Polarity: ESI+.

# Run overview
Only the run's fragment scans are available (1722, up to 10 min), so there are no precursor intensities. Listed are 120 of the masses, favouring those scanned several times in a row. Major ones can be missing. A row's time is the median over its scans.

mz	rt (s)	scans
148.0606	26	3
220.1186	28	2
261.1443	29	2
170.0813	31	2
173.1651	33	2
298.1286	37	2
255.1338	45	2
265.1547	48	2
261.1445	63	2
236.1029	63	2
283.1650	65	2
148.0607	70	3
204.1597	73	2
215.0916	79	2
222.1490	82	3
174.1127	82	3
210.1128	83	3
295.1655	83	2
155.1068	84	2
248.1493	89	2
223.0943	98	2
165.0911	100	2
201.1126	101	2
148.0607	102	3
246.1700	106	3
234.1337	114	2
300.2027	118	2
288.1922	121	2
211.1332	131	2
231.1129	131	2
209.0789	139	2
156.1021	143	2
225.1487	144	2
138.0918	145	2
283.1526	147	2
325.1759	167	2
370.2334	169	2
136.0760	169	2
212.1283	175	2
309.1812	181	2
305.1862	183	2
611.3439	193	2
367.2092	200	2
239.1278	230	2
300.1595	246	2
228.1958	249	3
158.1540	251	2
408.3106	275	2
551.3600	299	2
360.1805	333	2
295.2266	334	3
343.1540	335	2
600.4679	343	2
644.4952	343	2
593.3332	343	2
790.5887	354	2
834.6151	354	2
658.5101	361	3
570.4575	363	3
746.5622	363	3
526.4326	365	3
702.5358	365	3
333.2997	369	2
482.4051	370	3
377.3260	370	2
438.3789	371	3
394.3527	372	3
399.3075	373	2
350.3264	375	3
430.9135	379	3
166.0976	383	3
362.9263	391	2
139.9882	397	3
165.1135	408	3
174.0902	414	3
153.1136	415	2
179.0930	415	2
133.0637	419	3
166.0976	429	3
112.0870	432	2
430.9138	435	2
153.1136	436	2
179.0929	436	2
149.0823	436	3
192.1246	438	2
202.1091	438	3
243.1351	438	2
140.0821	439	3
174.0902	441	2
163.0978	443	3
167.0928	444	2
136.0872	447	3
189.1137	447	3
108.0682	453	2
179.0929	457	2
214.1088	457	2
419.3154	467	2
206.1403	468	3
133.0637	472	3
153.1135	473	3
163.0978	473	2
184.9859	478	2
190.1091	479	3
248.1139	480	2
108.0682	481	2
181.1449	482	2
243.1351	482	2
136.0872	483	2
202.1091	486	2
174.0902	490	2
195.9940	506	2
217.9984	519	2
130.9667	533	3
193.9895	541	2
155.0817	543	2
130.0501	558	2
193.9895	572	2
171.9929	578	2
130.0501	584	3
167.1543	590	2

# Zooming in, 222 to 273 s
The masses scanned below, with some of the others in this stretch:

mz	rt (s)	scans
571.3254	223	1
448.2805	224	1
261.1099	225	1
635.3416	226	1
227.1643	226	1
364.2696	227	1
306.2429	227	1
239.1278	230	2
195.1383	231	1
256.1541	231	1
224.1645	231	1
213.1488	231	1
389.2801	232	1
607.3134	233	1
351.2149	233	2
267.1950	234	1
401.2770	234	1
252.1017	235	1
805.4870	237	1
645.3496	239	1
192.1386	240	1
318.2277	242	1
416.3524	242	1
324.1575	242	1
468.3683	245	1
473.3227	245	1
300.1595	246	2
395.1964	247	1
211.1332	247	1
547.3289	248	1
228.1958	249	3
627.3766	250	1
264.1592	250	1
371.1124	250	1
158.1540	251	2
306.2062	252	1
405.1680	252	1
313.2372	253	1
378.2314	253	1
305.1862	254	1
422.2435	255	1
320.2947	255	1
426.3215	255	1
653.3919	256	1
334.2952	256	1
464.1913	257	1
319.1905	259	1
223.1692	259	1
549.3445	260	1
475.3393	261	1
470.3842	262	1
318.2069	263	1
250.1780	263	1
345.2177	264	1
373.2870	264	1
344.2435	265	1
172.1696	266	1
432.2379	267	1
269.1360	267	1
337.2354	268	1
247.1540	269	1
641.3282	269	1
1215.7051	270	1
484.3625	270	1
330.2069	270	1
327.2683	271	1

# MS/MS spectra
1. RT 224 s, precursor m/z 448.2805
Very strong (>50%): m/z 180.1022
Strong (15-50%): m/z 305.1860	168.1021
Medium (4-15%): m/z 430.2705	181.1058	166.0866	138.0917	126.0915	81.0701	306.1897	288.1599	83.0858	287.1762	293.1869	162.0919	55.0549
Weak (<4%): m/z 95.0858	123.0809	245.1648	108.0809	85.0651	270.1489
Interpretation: Best ion formula, uncertain: C24H38N3O5+. Confidence 0.61.
Annotated peaks: m/z 430.2705 C24H36N3O4+ loss of H2O; m/z 305.1860 C17H25N2O3+ loss of C7H13NO2; m/z 293.1869 C16H25N2O3+ loss of C8H13NO2; m/z 288.1599 C17H22NO3+ loss of C7H16N2O2; m/z 287.1762 C17H23N2O2+ loss of C7H15NO3; m/z 180.1022 C10H14NO2+; m/z 168.1021 C9H14NO2+; m/z 166.0866 C9H12NO2+; m/z 162.0919 C10H12NO+; m/z 138.0917 C8H12NO+; m/z 126.0915 C7H12NO+; m/z 83.0858 C6H11+; m/z 81.0701 C6H9+; m/z 55.0549 C4H7+

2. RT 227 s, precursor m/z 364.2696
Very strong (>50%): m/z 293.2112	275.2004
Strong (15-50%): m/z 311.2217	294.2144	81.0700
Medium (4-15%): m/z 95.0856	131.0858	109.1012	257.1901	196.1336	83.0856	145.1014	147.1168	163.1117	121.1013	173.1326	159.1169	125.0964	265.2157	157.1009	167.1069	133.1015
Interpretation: Likely formula C18H34O6 ([M+NH4]+, ion C18H38NO6+). Confidence 0.95.
Annotated peaks: m/z 311.2217 C18H31O4+ loss of 2 H2O + NH3; m/z 293.2112 C18H29O3+; m/z 275.2004 C18H27O2+; m/z 265.2157 C17H29O2+; m/z 196.1336 C11H18NO2+; m/z 173.1326 C13H17+; m/z 167.1069 C10H15O2+; m/z 163.1117 C11H15O+; m/z 159.1169 C12H15+; m/z 157.1009 C12H13+; m/z 147.1168 C11H15+; m/z 145.1014 C11H13+; m/z 133.1015 C10H13+; m/z 131.0858 C10H11+; m/z 125.0964 C8H13O+; m/z 121.1013 C9H13+; m/z 109.1012 C8H13+; m/z 95.0856 C7H11+; m/z 83.0856 C6H11+; m/z 81.0700 C6H9+
Chance of each structure for C18H34O6 [M+NH4]+: Phloionic acid, O=C(O)CCCCCCCC(O)C(O)CCCCCCCC(=O)O: 0.46; none of these: 0.54

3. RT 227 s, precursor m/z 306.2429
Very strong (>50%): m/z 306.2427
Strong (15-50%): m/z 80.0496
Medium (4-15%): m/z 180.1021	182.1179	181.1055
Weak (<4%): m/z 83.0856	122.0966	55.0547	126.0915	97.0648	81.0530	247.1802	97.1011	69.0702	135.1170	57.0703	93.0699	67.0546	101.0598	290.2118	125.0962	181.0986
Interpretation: Composition C19H32NO2+; not identified further. Confidence 0.99.
Annotated peaks: m/z 306.2427 C19H32NO2+ precursor; m/z 182.1179 C10H16NO2+ loss of C9H16; m/z 180.1021 C10H14NO2+ loss of C9H18; m/z 126.0915 C7H12NO+ loss of C12H20O; m/z 122.0966 C8H12N+ loss of C11H20O2; m/z 97.1011 C7H13+; m/z 97.0648 C6H9O+; m/z 83.0856 C6H11+; m/z 80.0496 C5H6N+; m/z 55.0547 C4H7+
Chance of each structure for C19H32NO2 [M]+: 14-pyridin-1-ium-1-yltetradecanoic acid, O=C(O)CCCCCCCCCCCCC[n+]1ccccc1: 0.11; none of these: 0.89

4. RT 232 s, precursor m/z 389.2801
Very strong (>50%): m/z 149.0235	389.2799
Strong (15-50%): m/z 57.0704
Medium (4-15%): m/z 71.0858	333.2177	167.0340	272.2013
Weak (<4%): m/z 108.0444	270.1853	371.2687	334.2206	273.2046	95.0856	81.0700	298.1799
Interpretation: Likely formula C23H36N2O3 ([M+H]+, ion C23H37N2O3+). Confidence 0.90. Class: Steroids and steroid derivatives.
Annotated peaks: m/z 389.2799 C23H37N2O3+ precursor; m/z 333.2177 C19H29N2O3+ loss of C4H8; m/z 272.2013 C18H26NO+ loss of C5H11NO2; m/z 149.0235 C8H5O3+; m/z 71.0858 C5H11+; m/z 57.0704 C4H9+
Chance of each structure for C23H36N2O3 [M+H]+: CC(C)(C)NC(=O)C1(O)CCC2C3CCC4NC(=O)C=CC4(C)C3CCC21C: 0.09; CC(C)(C)NC(=O)C1CCC2C3CC(O)C4NC(=O)C=CC4(C)C3CCC12C: 0.04; CC(C)(C)NC(=O)C1CC(O)C2C3CCC4NC(=O)C=CC4(C)C3CCC12C: 0.04; none of these: 0.83

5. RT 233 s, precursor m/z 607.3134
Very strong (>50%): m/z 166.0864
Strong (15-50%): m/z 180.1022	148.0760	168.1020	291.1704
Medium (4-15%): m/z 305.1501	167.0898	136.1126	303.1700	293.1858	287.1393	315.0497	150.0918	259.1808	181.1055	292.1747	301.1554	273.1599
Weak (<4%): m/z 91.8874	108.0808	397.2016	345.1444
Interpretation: Composition C33H43N4O7+; not identified further. Confidence 0.97. Class: Tetrapyrroles and derivatives.
Annotated peaks: m/z 315.0497 C16H11O7+; m/z 305.1501 C16H21N2O4+; m/z 303.1700 C17H23N2O3+; m/z 301.1554 C17H21N2O3+; m/z 293.1858 C16H25N2O3+; m/z 291.1704 C16H23N2O3+; m/z 287.1393 C16H19N2O3+; m/z 273.1599 C16H21N2O2+; m/z 259.1808 C16H23N2O+; m/z 180.1022 C10H14NO2+; m/z 168.1020 C9H14NO2+; m/z 166.0864 C9H12NO2+; m/z 150.0918 C9H12NO+; m/z 148.0760 C9H10NO+; m/z 136.1126 C9H14N+

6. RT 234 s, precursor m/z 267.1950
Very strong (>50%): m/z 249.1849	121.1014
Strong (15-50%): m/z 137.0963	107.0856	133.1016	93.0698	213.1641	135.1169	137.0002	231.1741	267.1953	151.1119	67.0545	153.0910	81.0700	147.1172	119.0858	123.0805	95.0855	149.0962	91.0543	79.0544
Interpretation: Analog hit: FA 18:2;O3 | [M+H-2H2O]+ | delta -26.0157 | -C2H2. (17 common, 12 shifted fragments) That gives C16H27O3+. The formula is firmer than the structure.
Annotated peaks: m/z 267.1953 C16H27O3+ precursor; m/z 249.1849 C16H25O2+ loss of H2O; m/z 231.1741 C16H23O+ loss of 2 H2O; m/z 213.1641 C16H21+ loss of 3 H2O; m/z 151.1119 C10H15O+ loss of C6H12O2; m/z 149.0962 C10H13O+ loss of C6H14O2; m/z 147.1172 C11H15+ loss of C5H12O3; m/z 137.0963 C9H13O+ loss of C7H14O2; m/z 135.1169 C10H15+ loss of C6H12O3; m/z 133.1016 C10H13+ loss of C6H14O3; m/z 123.0805 C8H11O+ loss of C8H16O2; m/z 121.1014 C9H13+ loss of C7H14O3; m/z 119.0858 C9H11+ loss of C7H16O3; m/z 107.0856 C8H11+ loss of C8H16O3; m/z 95.0855 C7H11+ loss of C9H16O3; m/z 93.0698 C7H9+ loss of C9H18O3; m/z 91.0543 C7H7+ loss of C9H20O3; m/z 81.0700 C6H9+ loss of C10H18O3; m/z 79.0544 C6H7+ loss of C10H20O3; m/z 67.0545 C5H7+

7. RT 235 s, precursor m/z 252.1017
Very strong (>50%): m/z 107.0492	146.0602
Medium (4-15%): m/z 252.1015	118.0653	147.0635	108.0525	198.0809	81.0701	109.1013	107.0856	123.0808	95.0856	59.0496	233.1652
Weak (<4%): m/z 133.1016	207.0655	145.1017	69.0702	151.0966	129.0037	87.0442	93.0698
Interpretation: Likely formula C16H13NO2 ([M+H]+, ion C16H14NO2+). Confidence 0.77.
Annotated peaks: m/z 252.1015 C16H14NO2+ precursor; m/z 146.0602 C9H8NO+ loss of C7H6O; m/z 118.0653 C8H8N+ loss of C8H6O2; m/z 107.0492 C7H7O+ loss of C9H7NO; m/z 81.0701 C6H9+ loss of C10H5NO2; m/z 59.0496 C3H7O+ loss of C13H7NO
Chance of each structure for C16H13NO2 [M+H]+: 1-[(4-hydroxyphenyl)methyl]indole-3-carbaldehyde, O=Cc1cn(Cc2ccc(O)cc2)c2ccccc12: 0.18; none of these: 0.82

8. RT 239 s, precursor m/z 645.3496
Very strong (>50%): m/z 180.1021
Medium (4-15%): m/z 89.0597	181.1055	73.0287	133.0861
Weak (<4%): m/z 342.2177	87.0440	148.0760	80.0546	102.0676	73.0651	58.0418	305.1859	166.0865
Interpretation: By mass alone: 133.0861 C6H13O3+, 89.0597 C4H9O2+, 73.0287 C3H5O2+.

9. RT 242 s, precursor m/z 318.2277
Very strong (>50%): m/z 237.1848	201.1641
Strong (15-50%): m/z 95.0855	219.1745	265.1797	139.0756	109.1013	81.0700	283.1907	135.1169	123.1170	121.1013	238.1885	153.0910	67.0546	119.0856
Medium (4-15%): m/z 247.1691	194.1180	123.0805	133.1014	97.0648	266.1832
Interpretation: Likely formula C16H28O5 ([M+NH4]+, ion C16H32NO5+). Confidence 0.98.
Annotated peaks: m/z 283.1907 C16H27O4+ loss of H2O + NH3; m/z 265.1797 C16H25O3+ loss of 2 H2O + NH3; m/z 247.1691 C16H23O2+; m/z 237.1848 C15H25O2+; m/z 219.1745 C15H23O+; m/z 201.1641 C15H21+; m/z 153.0910 C9H13O2+; m/z 139.0756 C8H11O2+; m/z 135.1169 C10H15+; m/z 133.1014 C10H13+; m/z 123.1170 C9H15+ loss of C7H17NO5; m/z 123.0805 C8H11O+; m/z 121.1013 C9H13+; m/z 119.0856 C9H11+; m/z 109.1013 C8H13+; m/z 97.0648 C6H9O+; m/z 95.0855 C7H11+; m/z 81.0700 C6H9+; m/z 67.0546 C5H7+

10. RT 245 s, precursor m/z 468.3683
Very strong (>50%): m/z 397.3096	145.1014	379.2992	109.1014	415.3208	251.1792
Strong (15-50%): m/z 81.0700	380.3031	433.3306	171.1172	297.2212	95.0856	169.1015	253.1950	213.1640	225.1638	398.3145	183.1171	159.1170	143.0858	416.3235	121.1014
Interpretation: Likely formula C27H46O5 ([M+NH4]+, ion C27H50NO5+). Confidence 0.93. Class: Steroids and steroid derivatives.
Annotated peaks: m/z 433.3306 C27H45O4+ loss of H2O + NH3; m/z 415.3208 C27H43O3+ loss of 2 H2O + NH3; m/z 397.3096 C27H41O2+; m/z 379.2992 C27H39O+; m/z 253.1950 C19H25+; m/z 251.1792 C19H23+; m/z 225.1638 C17H21+; m/z 213.1640 C16H21+; m/z 183.1171 C14H15+; m/z 171.1172 C13H15+; m/z 169.1015 C13H13+; m/z 159.1170 C12H15+; m/z 145.1014 C11H13+; m/z 143.0858 C11H11+; m/z 121.1014 C9H13+; m/z 109.1014 C8H13+; m/z 95.0856 C7H11+; m/z 81.0700 C6H9+

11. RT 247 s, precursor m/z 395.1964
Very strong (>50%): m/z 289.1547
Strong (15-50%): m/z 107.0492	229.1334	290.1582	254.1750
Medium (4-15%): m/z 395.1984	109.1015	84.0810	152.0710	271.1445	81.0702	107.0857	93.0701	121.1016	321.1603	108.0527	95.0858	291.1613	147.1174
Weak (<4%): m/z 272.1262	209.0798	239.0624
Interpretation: Likely formula C23H26N2O4 ([M+H]+, ion C23H27N2O4+). Confidence 0.94.
Annotated peaks: m/z 395.1984 C23H27N2O4+ precursor; m/z 321.1603 C20H21N2O2+ loss of C3H6O2; m/z 289.1547 C16H21N2O3+ loss of C7H6O; m/z 271.1445 C16H19N2O2+ loss of C7H8O2; m/z 229.1334 C14H17N2O+ loss of C9H10O3; m/z 152.0710 C8H10NO2+; m/z 147.1174 C11H15+; m/z 121.1016 C9H13+; m/z 109.1015 C8H13+; m/z 107.0857 C8H11+; m/z 107.0492 C7H7O+; m/z 95.0858 C7H11+; m/z 93.0701 C7H9+; m/z 84.0810 C5H10N+; m/z 81.0702 C6H9+

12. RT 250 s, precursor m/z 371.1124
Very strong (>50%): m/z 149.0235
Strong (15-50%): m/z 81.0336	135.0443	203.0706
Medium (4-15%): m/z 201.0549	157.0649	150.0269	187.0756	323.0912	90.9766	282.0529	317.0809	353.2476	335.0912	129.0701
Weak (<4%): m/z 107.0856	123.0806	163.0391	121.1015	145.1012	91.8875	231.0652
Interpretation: Likely formula C20H18O7 ([M+H]+, ion C20H19O7+). Confidence 0.90. Class: Furanoid lignans.
Annotated peaks: m/z 335.0912 C20H15O5+ loss of 2 H2O; m/z 323.0912 C19H15O5+ loss of CH4O2; m/z 317.0809 C20H13O4+ loss of 3 H2O; m/z 203.0706 C12H11O3+ loss of C8H8O4; m/z 201.0549 C12H9O3+ loss of C8H10O4; m/z 187.0756 C12H11O2+ loss of C8H8O5; m/z 157.0649 C11H9O+; m/z 149.0235 C8H5O3+; m/z 135.0443 C8H7O2+; m/z 129.0701 C10H9+; m/z 81.0336 C5H5O+
Chance of each structure for C20H18O7 [M+H]+: Sesaminone, O=C(c1ccc2c(c1)OCO2)C1COC(c2ccc3c(c2)OCO3)C1CO: 0.15; 4-Hydroxysesamin, OC1OC(c2ccc3c(c2)OCO3)C2COC(c3ccc4c(c3)OCO4)C12: 0.09; paulownin, OC12COC(c3ccc4c(c3)OCO4)C1COC2c1ccc2c(c1)OCO2: 0.07; OC1OCC2C(c3ccc4c(c3)OCO4)OC(c3ccc4c(c3)OCO4)C12: 0.03; OC1(c2ccc3c(c2)OCO3)OCC2C(c3ccc4c(c3)OCO4)OCC21 (in silico): 0.03; none of these: 0.63

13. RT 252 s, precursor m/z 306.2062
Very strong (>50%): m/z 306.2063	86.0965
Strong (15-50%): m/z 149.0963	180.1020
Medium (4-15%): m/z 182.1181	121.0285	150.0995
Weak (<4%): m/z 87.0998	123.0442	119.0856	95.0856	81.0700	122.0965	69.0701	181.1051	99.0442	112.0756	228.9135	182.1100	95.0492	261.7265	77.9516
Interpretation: Best ion formula, uncertain: C18H28NO3+. Confidence 0.58.
Annotated peaks: m/z 306.2063 C18H28NO3+ precursor; m/z 182.1181 C10H16NO2+ loss of C8H12O; m/z 180.1020 C10H14NO2+ loss of C8H14O; m/z 149.0963 C10H13O+ loss of C8H15NO2; m/z 123.0442 C7H7O2+ loss of C11H21NO; m/z 121.0285 C7H5O2+ loss of C11H23NO; m/z 119.0856 C9H11+ loss of C9H17NO3; m/z 86.0965 C5H12N+
Chance of each structure for C18H27NO3 [M+H]+: O=C(CCCCCCc1ccc(O)c(O)c1)N1CCCCC1 (in silico): 0.15; none of these: 0.85

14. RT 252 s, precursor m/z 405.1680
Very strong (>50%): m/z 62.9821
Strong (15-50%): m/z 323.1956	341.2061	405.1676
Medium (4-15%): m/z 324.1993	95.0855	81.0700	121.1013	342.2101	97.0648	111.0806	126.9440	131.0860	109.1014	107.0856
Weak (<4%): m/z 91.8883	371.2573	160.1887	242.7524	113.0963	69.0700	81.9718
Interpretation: By mass alone: 131.0860 C10H11+, 121.1013 C9H13+, 111.0806 C7H11O+, 97.0648 C6H9O+, 95.0855 C7H11+, 81.0700 C6H9+.

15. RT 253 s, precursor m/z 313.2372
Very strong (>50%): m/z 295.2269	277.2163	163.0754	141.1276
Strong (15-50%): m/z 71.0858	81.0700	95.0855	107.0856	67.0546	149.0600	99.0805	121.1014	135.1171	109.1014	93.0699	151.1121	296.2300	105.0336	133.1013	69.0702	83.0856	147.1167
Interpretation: Likely formula C18H32O4 ([M+H]+, ion C18H33O4+). Confidence 0.78.
Annotated peaks: m/z 295.2269 C18H31O3+ loss of H2O; m/z 277.2163 C18H29O2+ loss of 2 H2O; m/z 163.0754 C10H11O2+; m/z 151.1121 C10H15O+ loss of C8H18O3; m/z 149.0600 C9H9O2+; m/z 147.1167 C11H15+; m/z 141.1276 C9H17O+ loss of C9H16O3; m/z 135.1171 C10H15+ loss of C8H18O4; m/z 133.1013 C10H13+; m/z 121.1014 C9H13+ loss of C9H20O4; m/z 109.1014 C8H13+; m/z 107.0856 C8H11+; m/z 105.0336 C7H5O+; m/z 99.0805 C6H11O+; m/z 95.0855 C7H11+; m/z 93.0699 C7H9+; m/z 83.0856 C6H11+; m/z 81.0700 C6H9+; m/z 71.0858 C5H11+; m/z 69.0702 C5H9+; m/z 67.0546 C5H7+

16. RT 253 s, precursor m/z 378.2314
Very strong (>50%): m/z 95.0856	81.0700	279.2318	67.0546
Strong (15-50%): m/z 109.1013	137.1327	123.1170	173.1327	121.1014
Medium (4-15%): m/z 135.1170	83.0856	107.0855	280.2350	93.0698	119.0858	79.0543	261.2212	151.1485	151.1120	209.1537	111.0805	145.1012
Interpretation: Likely formula C18H32O5S ([M+NH4]+, ion C18H36NO5S+). Confidence 0.79.
Annotated peaks: m/z 279.2318 C18H31O2+; m/z 209.1537 C13H21O2+; m/z 173.1327 C13H17+; m/z 151.1485 C11H19+; m/z 151.1120 C10H15O+; m/z 145.1012 C11H13+; m/z 137.1327 C10H17+; m/z 135.1170 C10H15+; m/z 123.1170 C9H15+; m/z 121.1014 C9H13+; m/z 119.0858 C9H11+; m/z 111.0805 C7H11O+; m/z 109.1013 C8H13+; m/z 107.0855 C8H11+; m/z 95.0856 C7H11+; m/z 93.0698 C7H9+; m/z 83.0856 C6H11+; m/z 81.0700 C6H9+; m/z 79.0543 C6H7+; m/z 67.0546 C5H7+

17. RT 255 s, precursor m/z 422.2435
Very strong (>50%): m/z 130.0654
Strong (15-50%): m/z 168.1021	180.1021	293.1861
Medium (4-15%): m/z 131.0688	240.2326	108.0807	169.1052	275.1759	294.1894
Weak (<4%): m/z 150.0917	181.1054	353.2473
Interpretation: Likely formula C25H31N3O3 ([M+H]+, ion C25H32N3O3+). Confidence 0.90.
Annotated peaks: m/z 293.1861 C16H25N2O3+ loss of C9H7N; m/z 275.1759 C16H23N2O2+ loss of C9H9NO; m/z 180.1021 C10H14NO2+; m/z 168.1021 C9H14NO2+; m/z 130.0654 C9H8N+; m/z 108.0807 C7H10N+

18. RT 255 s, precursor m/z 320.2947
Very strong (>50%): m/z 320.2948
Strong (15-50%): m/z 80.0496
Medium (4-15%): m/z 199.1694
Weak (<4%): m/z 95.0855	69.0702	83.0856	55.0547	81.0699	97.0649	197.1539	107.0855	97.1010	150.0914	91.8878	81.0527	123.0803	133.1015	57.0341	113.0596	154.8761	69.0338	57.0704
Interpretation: Likely formula C21H38NO ([M]+, ion C21H38NO+). Confidence 0.79. Class: Pyridines and derivatives.
Annotated peaks: m/z 320.2948 C21H38NO+ precursor; m/z 150.0914 C9H12NO+ loss of C12H26; m/z 133.1015 C10H13+ loss of C11H25NO; m/z 123.0803 C8H11O+ loss of C13H27N; m/z 107.0855 C8H11+; m/z 97.1010 C7H13+; m/z 97.0649 C6H9O+; m/z 95.0855 C7H11+; m/z 83.0856 C6H11+; m/z 81.0699 C6H9+; m/z 80.0496 C5H6N+; m/z 69.0702 C5H9+; m/z 69.0338 C4H5O+; m/z 57.0704 C4H9+; m/z 57.0341 C3H5O+; m/z 55.0547 C4H7+
Chance of each structure for C21H38NO [M]+: 16-pyridin-1-ium-1-ylhexadecan-1-ol, OCCCCCCCCCCCCCCCC[n+]1ccccc1: 0.16; none of these: 0.84

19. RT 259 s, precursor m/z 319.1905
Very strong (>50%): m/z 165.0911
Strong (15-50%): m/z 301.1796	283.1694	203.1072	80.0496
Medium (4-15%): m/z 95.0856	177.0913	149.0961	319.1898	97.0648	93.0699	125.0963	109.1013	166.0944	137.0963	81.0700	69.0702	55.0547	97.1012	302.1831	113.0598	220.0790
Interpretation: Composition C19H27O4+; not identified further. Confidence 1.00.
Annotated peaks: m/z 319.1898 C19H27O4+ precursor; m/z 301.1796 C19H25O3+ loss of H2O; m/z 283.1694 C19H23O2+ loss of 2 H2O; m/z 203.1072 C13H15O2+ loss of C6H12O2; m/z 177.0913 C11H13O2+ loss of C8H14O2; m/z 165.0911 C10H13O2+ loss of C9H14O2; m/z 149.0961 C10H13O+ loss of C9H14O3; m/z 137.0963 C9H13O+ loss of C10H14O3; m/z 125.0963 C8H13O+ loss of C11H14O3; m/z 113.0598 C6H9O2+; m/z 109.1013 C8H13+; m/z 97.1012 C7H13+; m/z 97.0648 C6H9O+; m/z 95.0856 C7H11+; m/z 93.0699 C7H9+; m/z 81.0700 C6H9+; m/z 69.0702 C5H9+; m/z 55.0547 C4H7+

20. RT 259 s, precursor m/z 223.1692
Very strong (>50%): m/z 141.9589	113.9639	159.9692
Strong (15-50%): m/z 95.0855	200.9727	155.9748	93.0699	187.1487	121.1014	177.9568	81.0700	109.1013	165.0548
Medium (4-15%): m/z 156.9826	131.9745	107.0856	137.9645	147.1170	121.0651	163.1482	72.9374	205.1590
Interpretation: Likely formula C14H22O2 ([M+H]+, ion C14H23O2+). Much of the strong signal is not assigned to this ion.

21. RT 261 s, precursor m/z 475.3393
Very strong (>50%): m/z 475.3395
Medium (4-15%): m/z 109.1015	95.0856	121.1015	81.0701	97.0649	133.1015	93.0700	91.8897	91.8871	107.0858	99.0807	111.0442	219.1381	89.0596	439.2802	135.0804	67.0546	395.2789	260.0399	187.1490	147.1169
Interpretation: [M+Na]+ of C27H48O5; a weak lead is 5beta-Bufol, CC(CCCC(C)(O)CO)C1CCC2C3C(O)CC4CC(O)CCC4(C)C3CC(O)C12C or something close to it. Another ion of the same compound would help confirm this. Confidence 0.51.
Annotated peaks: m/z 475.3395 C27H48NaO5+ precursor; m/z 395.2789 C23H39O5+ loss of C4H9Na; m/z 219.1381 C14H19O2+; m/z 187.1490 C14H19+; m/z 147.1169 C11H15+; m/z 135.0804 C9H11O+; m/z 133.1015 C10H13+; m/z 121.1015 C9H13+; m/z 111.0442 C6H7O2+; m/z 109.1015 C8H13+; m/z 107.0858 C8H11+; m/z 99.0807 C6H11O+; m/z 97.0649 C6H9O+; m/z 95.0856 C7H11+; m/z 93.0700 C7H9+; m/z 81.0701 C6H9+; m/z 67.0546 C5H7+

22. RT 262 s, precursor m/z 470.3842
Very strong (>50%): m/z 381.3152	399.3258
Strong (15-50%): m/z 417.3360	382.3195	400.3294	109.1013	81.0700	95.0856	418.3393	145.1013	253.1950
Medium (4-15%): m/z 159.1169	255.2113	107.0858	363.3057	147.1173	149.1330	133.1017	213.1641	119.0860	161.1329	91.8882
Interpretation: Elutes with scan 21, and together they fit one molecule, C27H48O5, as [M+Na]+ there and [M+NH4]+ here. The ion is then C27H52NO5+.
Annotated peaks: m/z 417.3360 C27H45O3+ loss of 2 H2O + NH3; m/z 399.3258 C27H43O2+; m/z 381.3152 C27H41O+; m/z 255.2113 C19H27+; m/z 253.1950 C19H25+; m/z 213.1641 C16H21+; m/z 161.1329 C12H17+; m/z 159.1169 C12H15+; m/z 149.1330 C11H17+; m/z 147.1173 C11H15+; m/z 145.1013 C11H13+; m/z 133.1017 C10H13+; m/z 119.0860 C9H11+; m/z 109.1013 C8H13+; m/z 107.0858 C8H11+; m/z 95.0856 C7H11+; m/z 81.0700 C6H9+
Chance of each structure for C27H48O5 [M+NH4]+: 5beta-Bufol, CC(CCCC(C)(O)CO)C1CCC2C3C(O)CC4CC(O)CCC4(C)C3CC(O)C12C: 0.14; 5b-Cholestane-3a,7a,12a,24,25-pentol, CC(CCC(O)C(C)(C)O)C1CCC2C3C(O)CC4CC(O)CCC4(C)C3CC(O)C12C: 0.08; 5b-Cholestane-3a,7a,12a,23R,25-pentol, CC(CC(O)CC(C)(C)O)C1CCC2C3C(O)CC4CC(O)CCC4(C)C3CC(O)C12C: 0.05; 5beta-cholestane-3alpha,7alpha,12alpha,24,26-pentol, CC(CO)C(O)CCC(C)C1CCC2C3C(O)CC4CC(O)CCC4(C)C3CC(O)C12C: 0.04; none of these: 0.69

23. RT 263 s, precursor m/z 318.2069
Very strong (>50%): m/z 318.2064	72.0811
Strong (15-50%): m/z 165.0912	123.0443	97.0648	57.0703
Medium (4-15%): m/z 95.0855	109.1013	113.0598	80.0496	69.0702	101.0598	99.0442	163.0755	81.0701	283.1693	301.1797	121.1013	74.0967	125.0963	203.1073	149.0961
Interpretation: Composition C19H28NO3+; not identified further. Confidence 0.98.
Annotated peaks: m/z 318.2064 C19H28NO3+ precursor; m/z 301.1797 C19H25O3+ loss of NH3; m/z 283.1693 C19H23O2+ loss of H2O + NH3; m/z 203.1073 C13H15O2+ loss of C6H13NO; m/z 165.0912 C10H13O2+ loss of C9H15NO; m/z 163.0755 C10H11O2+ loss of C9H17NO; m/z 149.0961 C10H13O+ loss of C9H15NO2; m/z 125.0963 C8H13O+ loss of C11H15NO2; m/z 123.0443 C7H7O2+ loss of C12H21NO; m/z 121.1013 C9H13+ loss of C10H15NO3; m/z 113.0598 C6H9O2+; m/z 109.1013 C8H13+; m/z 101.0598 C5H9O2+; m/z 99.0442 C5H7O2+; m/z 97.0648 C6H9O+; m/z 95.0855 C7H11+; m/z 81.0701 C6H9+; m/z 69.0702 C5H9+; m/z 57.0703 C4H9+

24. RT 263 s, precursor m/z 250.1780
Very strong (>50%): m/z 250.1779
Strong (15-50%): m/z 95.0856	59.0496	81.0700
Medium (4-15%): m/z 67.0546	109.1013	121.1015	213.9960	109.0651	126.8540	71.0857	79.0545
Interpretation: Composition C13H25NNaO2+; not identified further. Another ion of the same compound would help confirm this. Confidence 0.96.
Annotated peaks: m/z 250.1779 C13H25NNaO2+ precursor; m/z 121.1015 C9H13+; m/z 109.1013 C8H13+ loss of C5H12NNaO2; m/z 109.0651 C7H9O+; m/z 95.0856 C7H11+ loss of C6H14NNaO2; m/z 81.0700 C6H9+ loss of C7H16NNaO2; m/z 79.0545 C6H7+; m/z 71.0857 C5H11+ loss of C8H14NNaO2; m/z 67.0546 C5H7+ loss of C8H18NNaO2; m/z 59.0496 C3H7O+ loss of C10H18NNaO

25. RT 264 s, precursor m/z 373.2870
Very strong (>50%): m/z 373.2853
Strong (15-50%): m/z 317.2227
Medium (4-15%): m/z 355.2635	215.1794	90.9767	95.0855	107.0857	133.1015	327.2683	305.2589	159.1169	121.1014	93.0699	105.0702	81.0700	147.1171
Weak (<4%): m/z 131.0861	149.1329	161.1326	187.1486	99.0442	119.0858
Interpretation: By mass alone: 161.1326 C12H17+, 159.1169 C12H15+, 149.1329 C11H17+, 147.1171 C11H15+, 133.1015 C10H13+, 131.0861 C10H11+, 121.1014 C9H13+, 119.0858 C9H11+, 107.0857 C8H11+, 105.0702 C8H9+, 99.0442 C5H7O2+, 95.0855 C7H11+, 93.0699 C7H9+, 81.0700 C6H9+.

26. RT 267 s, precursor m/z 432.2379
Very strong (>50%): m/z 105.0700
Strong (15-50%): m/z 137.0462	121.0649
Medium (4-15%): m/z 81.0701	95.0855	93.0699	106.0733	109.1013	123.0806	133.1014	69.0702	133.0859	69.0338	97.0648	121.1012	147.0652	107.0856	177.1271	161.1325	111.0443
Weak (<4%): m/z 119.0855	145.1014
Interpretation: Best ion formula, uncertain: C24H34NO6+. Confidence 0.66.
Annotated peaks: m/z 177.1271 C12H17O+; m/z 161.1325 C12H17+; m/z 147.0652 C6H11O4+; m/z 133.1014 C10H13+; m/z 123.0806 C8H11O+; m/z 121.1012 C9H13+; m/z 121.0649 C8H9O+; m/z 111.0443 C6H7O2+; m/z 109.1013 C8H13+; m/z 107.0856 C8H11+; m/z 105.0700 C8H9+; m/z 97.0648 C6H9O+; m/z 95.0855 C7H11+; m/z 93.0699 C7H9+; m/z 81.0701 C6H9+; m/z 69.0702 C5H9+; m/z 69.0338 C4H5O+
Chance of each structure for C24H30O6 [M+NH4]+: Cc1ccc(C2OC3COC(c4ccc(C(C)C)cc4)OC3C(C(O)CO)O2)cc1 (in silico): 0.09; CCc1ccc(C2OC3COC(c4ccc(CC)cc4)OC3C(C(O)CO)O2)cc1: 0.03; Cc1ccc(C2OCC3OC(c4ccc(C(C)C)cc4)OC(C(O)CO)C3O2)cc1 (in silico): 0.03; none of these: 0.85

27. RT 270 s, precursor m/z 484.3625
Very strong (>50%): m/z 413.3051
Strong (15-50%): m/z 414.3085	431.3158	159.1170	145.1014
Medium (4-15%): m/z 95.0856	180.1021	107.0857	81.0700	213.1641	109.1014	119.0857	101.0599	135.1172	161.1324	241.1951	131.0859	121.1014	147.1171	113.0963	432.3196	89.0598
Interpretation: Likely formula C27H46O6 ([M+NH4]+, ion C27H50NO6+). Confidence 0.96.
Annotated peaks: m/z 431.3158 C27H43O4+ loss of 2 H2O + NH3; m/z 413.3051 C27H41O3+; m/z 241.1951 C18H25+; m/z 213.1641 C16H21+; m/z 180.1021 C10H14NO2+; m/z 161.1324 C12H17+; m/z 159.1170 C12H15+; m/z 147.1171 C11H15+; m/z 145.1014 C11H13+; m/z 135.1172 C10H15+; m/z 131.0859 C10H11+; m/z 121.1014 C9H13+; m/z 119.0857 C9H11+; m/z 113.0963 C7H13O+; m/z 109.1014 C8H13+; m/z 107.0857 C8H11+; m/z 101.0599 C5H9O2+; m/z 95.0856 C7H11+; m/z 81.0700 C6H9+
Chance of each structure for C27H46O6 [M+NH4]+: CC(CCC(O)C(C)C(=O)O)C1CCC2C3C(O)CC4CC(O)CCC4(C)C3CC(O)C12C: 0.13; CC(CCCC(C)(O)C(=O)O)C1CCC2C3C(O)CC4CC(O)CCC4(C)C3CC(O)C12C: 0.11; CC(CCC(O)C(C)C(=O)O)C1C(O)CC2C3C(O)CC4CC(O)CCC4(C)C3CCC21C: 0.03; none of these: 0.73

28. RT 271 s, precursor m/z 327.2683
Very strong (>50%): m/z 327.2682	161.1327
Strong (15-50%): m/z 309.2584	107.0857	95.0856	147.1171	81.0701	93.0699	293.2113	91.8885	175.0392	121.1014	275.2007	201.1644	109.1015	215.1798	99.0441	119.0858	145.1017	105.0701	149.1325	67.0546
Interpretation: Composition C23H35O+; not identified further. Confidence 1.00.
Annotated peaks: m/z 327.2682 C23H35O+ precursor; m/z 309.2584 C23H33+ loss of H2O; m/z 215.1798 C16H23+ loss of C7H12O; m/z 201.1644 C15H21+ loss of C8H14O; m/z 161.1327 C12H17+ loss of C11H18O; m/z 149.1325 C11H17+ loss of C12H18O; m/z 147.1171 C11H15+ loss of C12H20O; m/z 145.1017 C11H13+ loss of C12H22O; m/z 121.1014 C9H13+; m/z 119.0858 C9H11+; m/z 109.1015 C8H13+; m/z 107.0857 C8H11+; m/z 105.0701 C8H9+; m/z 95.0856 C7H11+; m/z 93.0699 C7H9+; m/z 81.0701 C6H9+; m/z 67.0546 C5H7+

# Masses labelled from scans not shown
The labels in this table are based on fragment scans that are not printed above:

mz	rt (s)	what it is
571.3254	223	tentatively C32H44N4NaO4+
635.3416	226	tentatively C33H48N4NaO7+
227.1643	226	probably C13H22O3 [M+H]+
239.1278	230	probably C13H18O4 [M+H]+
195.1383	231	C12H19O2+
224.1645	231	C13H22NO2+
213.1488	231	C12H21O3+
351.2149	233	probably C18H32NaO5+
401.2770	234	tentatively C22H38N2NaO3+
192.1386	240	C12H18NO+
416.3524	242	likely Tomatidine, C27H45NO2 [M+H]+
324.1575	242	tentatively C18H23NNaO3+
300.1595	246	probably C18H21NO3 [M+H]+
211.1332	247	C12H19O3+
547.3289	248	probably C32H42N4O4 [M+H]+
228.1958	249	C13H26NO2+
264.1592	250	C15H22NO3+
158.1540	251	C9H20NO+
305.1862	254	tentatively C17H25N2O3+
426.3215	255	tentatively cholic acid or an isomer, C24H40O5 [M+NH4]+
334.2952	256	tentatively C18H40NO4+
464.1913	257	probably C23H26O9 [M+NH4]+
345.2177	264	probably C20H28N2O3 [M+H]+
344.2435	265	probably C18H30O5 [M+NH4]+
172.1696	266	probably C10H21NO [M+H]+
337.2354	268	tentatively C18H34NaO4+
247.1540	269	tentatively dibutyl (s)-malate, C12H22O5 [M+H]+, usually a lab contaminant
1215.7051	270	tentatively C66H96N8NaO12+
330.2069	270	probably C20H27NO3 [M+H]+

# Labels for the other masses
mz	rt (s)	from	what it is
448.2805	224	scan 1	tentatively C24H38N3O5+
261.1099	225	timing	probably [M+Na]+ of the molecule that gives 239.1278 (C13H18O4)
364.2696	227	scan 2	probably C18H34O6 [M+NH4]+
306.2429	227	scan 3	C19H32NO2+
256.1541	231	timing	probably [M+NH4]+ of the molecule that gives 239.1278 (C13H18O4)
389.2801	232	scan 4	probably C23H36N2O3 [M+H]+
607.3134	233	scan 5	C33H43N4O7+
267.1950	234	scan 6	C16H27O3+
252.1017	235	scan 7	probably C16H13NO2 [M+H]+
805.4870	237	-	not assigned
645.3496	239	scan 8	not assigned
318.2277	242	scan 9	probably C16H28O5 [M+NH4]+
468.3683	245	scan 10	probably C27H46O5 [M+NH4]+
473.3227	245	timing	probably [M+Na]+ of the molecule that gives 468.3683 (C27H46O5)
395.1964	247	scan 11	probably C23H26N2O4 [M+H]+
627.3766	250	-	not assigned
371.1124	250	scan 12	probably C20H18O7 [M+H]+
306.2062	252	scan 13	tentatively C18H28NO3+
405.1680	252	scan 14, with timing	probably [M+2Na-H]+ of the molecule that gives 378.2314 (C18H32O5S)
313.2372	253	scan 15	probably C18H32O4 [M+H]+
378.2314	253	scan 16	probably C18H32O5S [M+NH4]+
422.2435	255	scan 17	probably C25H31N3O3 [M+H]+
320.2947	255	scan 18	probably C21H38NO [M]+
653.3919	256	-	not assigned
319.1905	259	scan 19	C19H27O4+
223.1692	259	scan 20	probably C14H22O2 [M+H]+ (the spectrum may be mixed)
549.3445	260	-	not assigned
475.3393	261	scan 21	tentatively 5beta-Bufol or an isomer, C27H48O5 [M+Na]+
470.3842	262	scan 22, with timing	probably [M+NH4]+ of the molecule that gives 475.3393 (tentatively 5beta-Bufol or an isomer)
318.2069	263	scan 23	C19H28NO3+
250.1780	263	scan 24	probably C13H25NNaO2+
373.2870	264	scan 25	not assigned
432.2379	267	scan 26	tentatively C24H34NO6+
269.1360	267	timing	probably [M+Na]+ of the molecule that gives 247.1540 (tentatively dibutyl (s)-malate), usually a lab contaminant
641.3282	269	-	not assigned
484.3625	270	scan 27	probably C27H46O6 [M+NH4]+
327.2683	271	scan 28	C23H35O+

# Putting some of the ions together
- At 230 s, 3 masses probably come from one molecule, C13H18O4: 239.1278 [M+H]+, 261.1099 [M+Na]+ and 256.1541 [M+NH4]+.
- At 245 s, 2 masses probably come from one molecule, C27H46O5: 468.3683 [M+NH4]+ and 473.3227 [M+Na]+.
- At 253 s, 2 masses probably come from one molecule, C18H32O5S: 378.2314 [M+NH4]+ and 405.1680 [M+2Na-H]+.
- At 261 s, 2 masses probably come from one molecule, tentatively 5beta-Bufol or an isomer (C27H48O5): 475.3393 [M+Na]+ and 470.3842 [M+NH4]+.
- At 269 s, 2 masses probably come from one molecule, tentatively dibutyl (s)-malate (C12H22O5), usually a lab contaminant: 247.1540 [M+H]+ and 269.1360 [M+Na]+.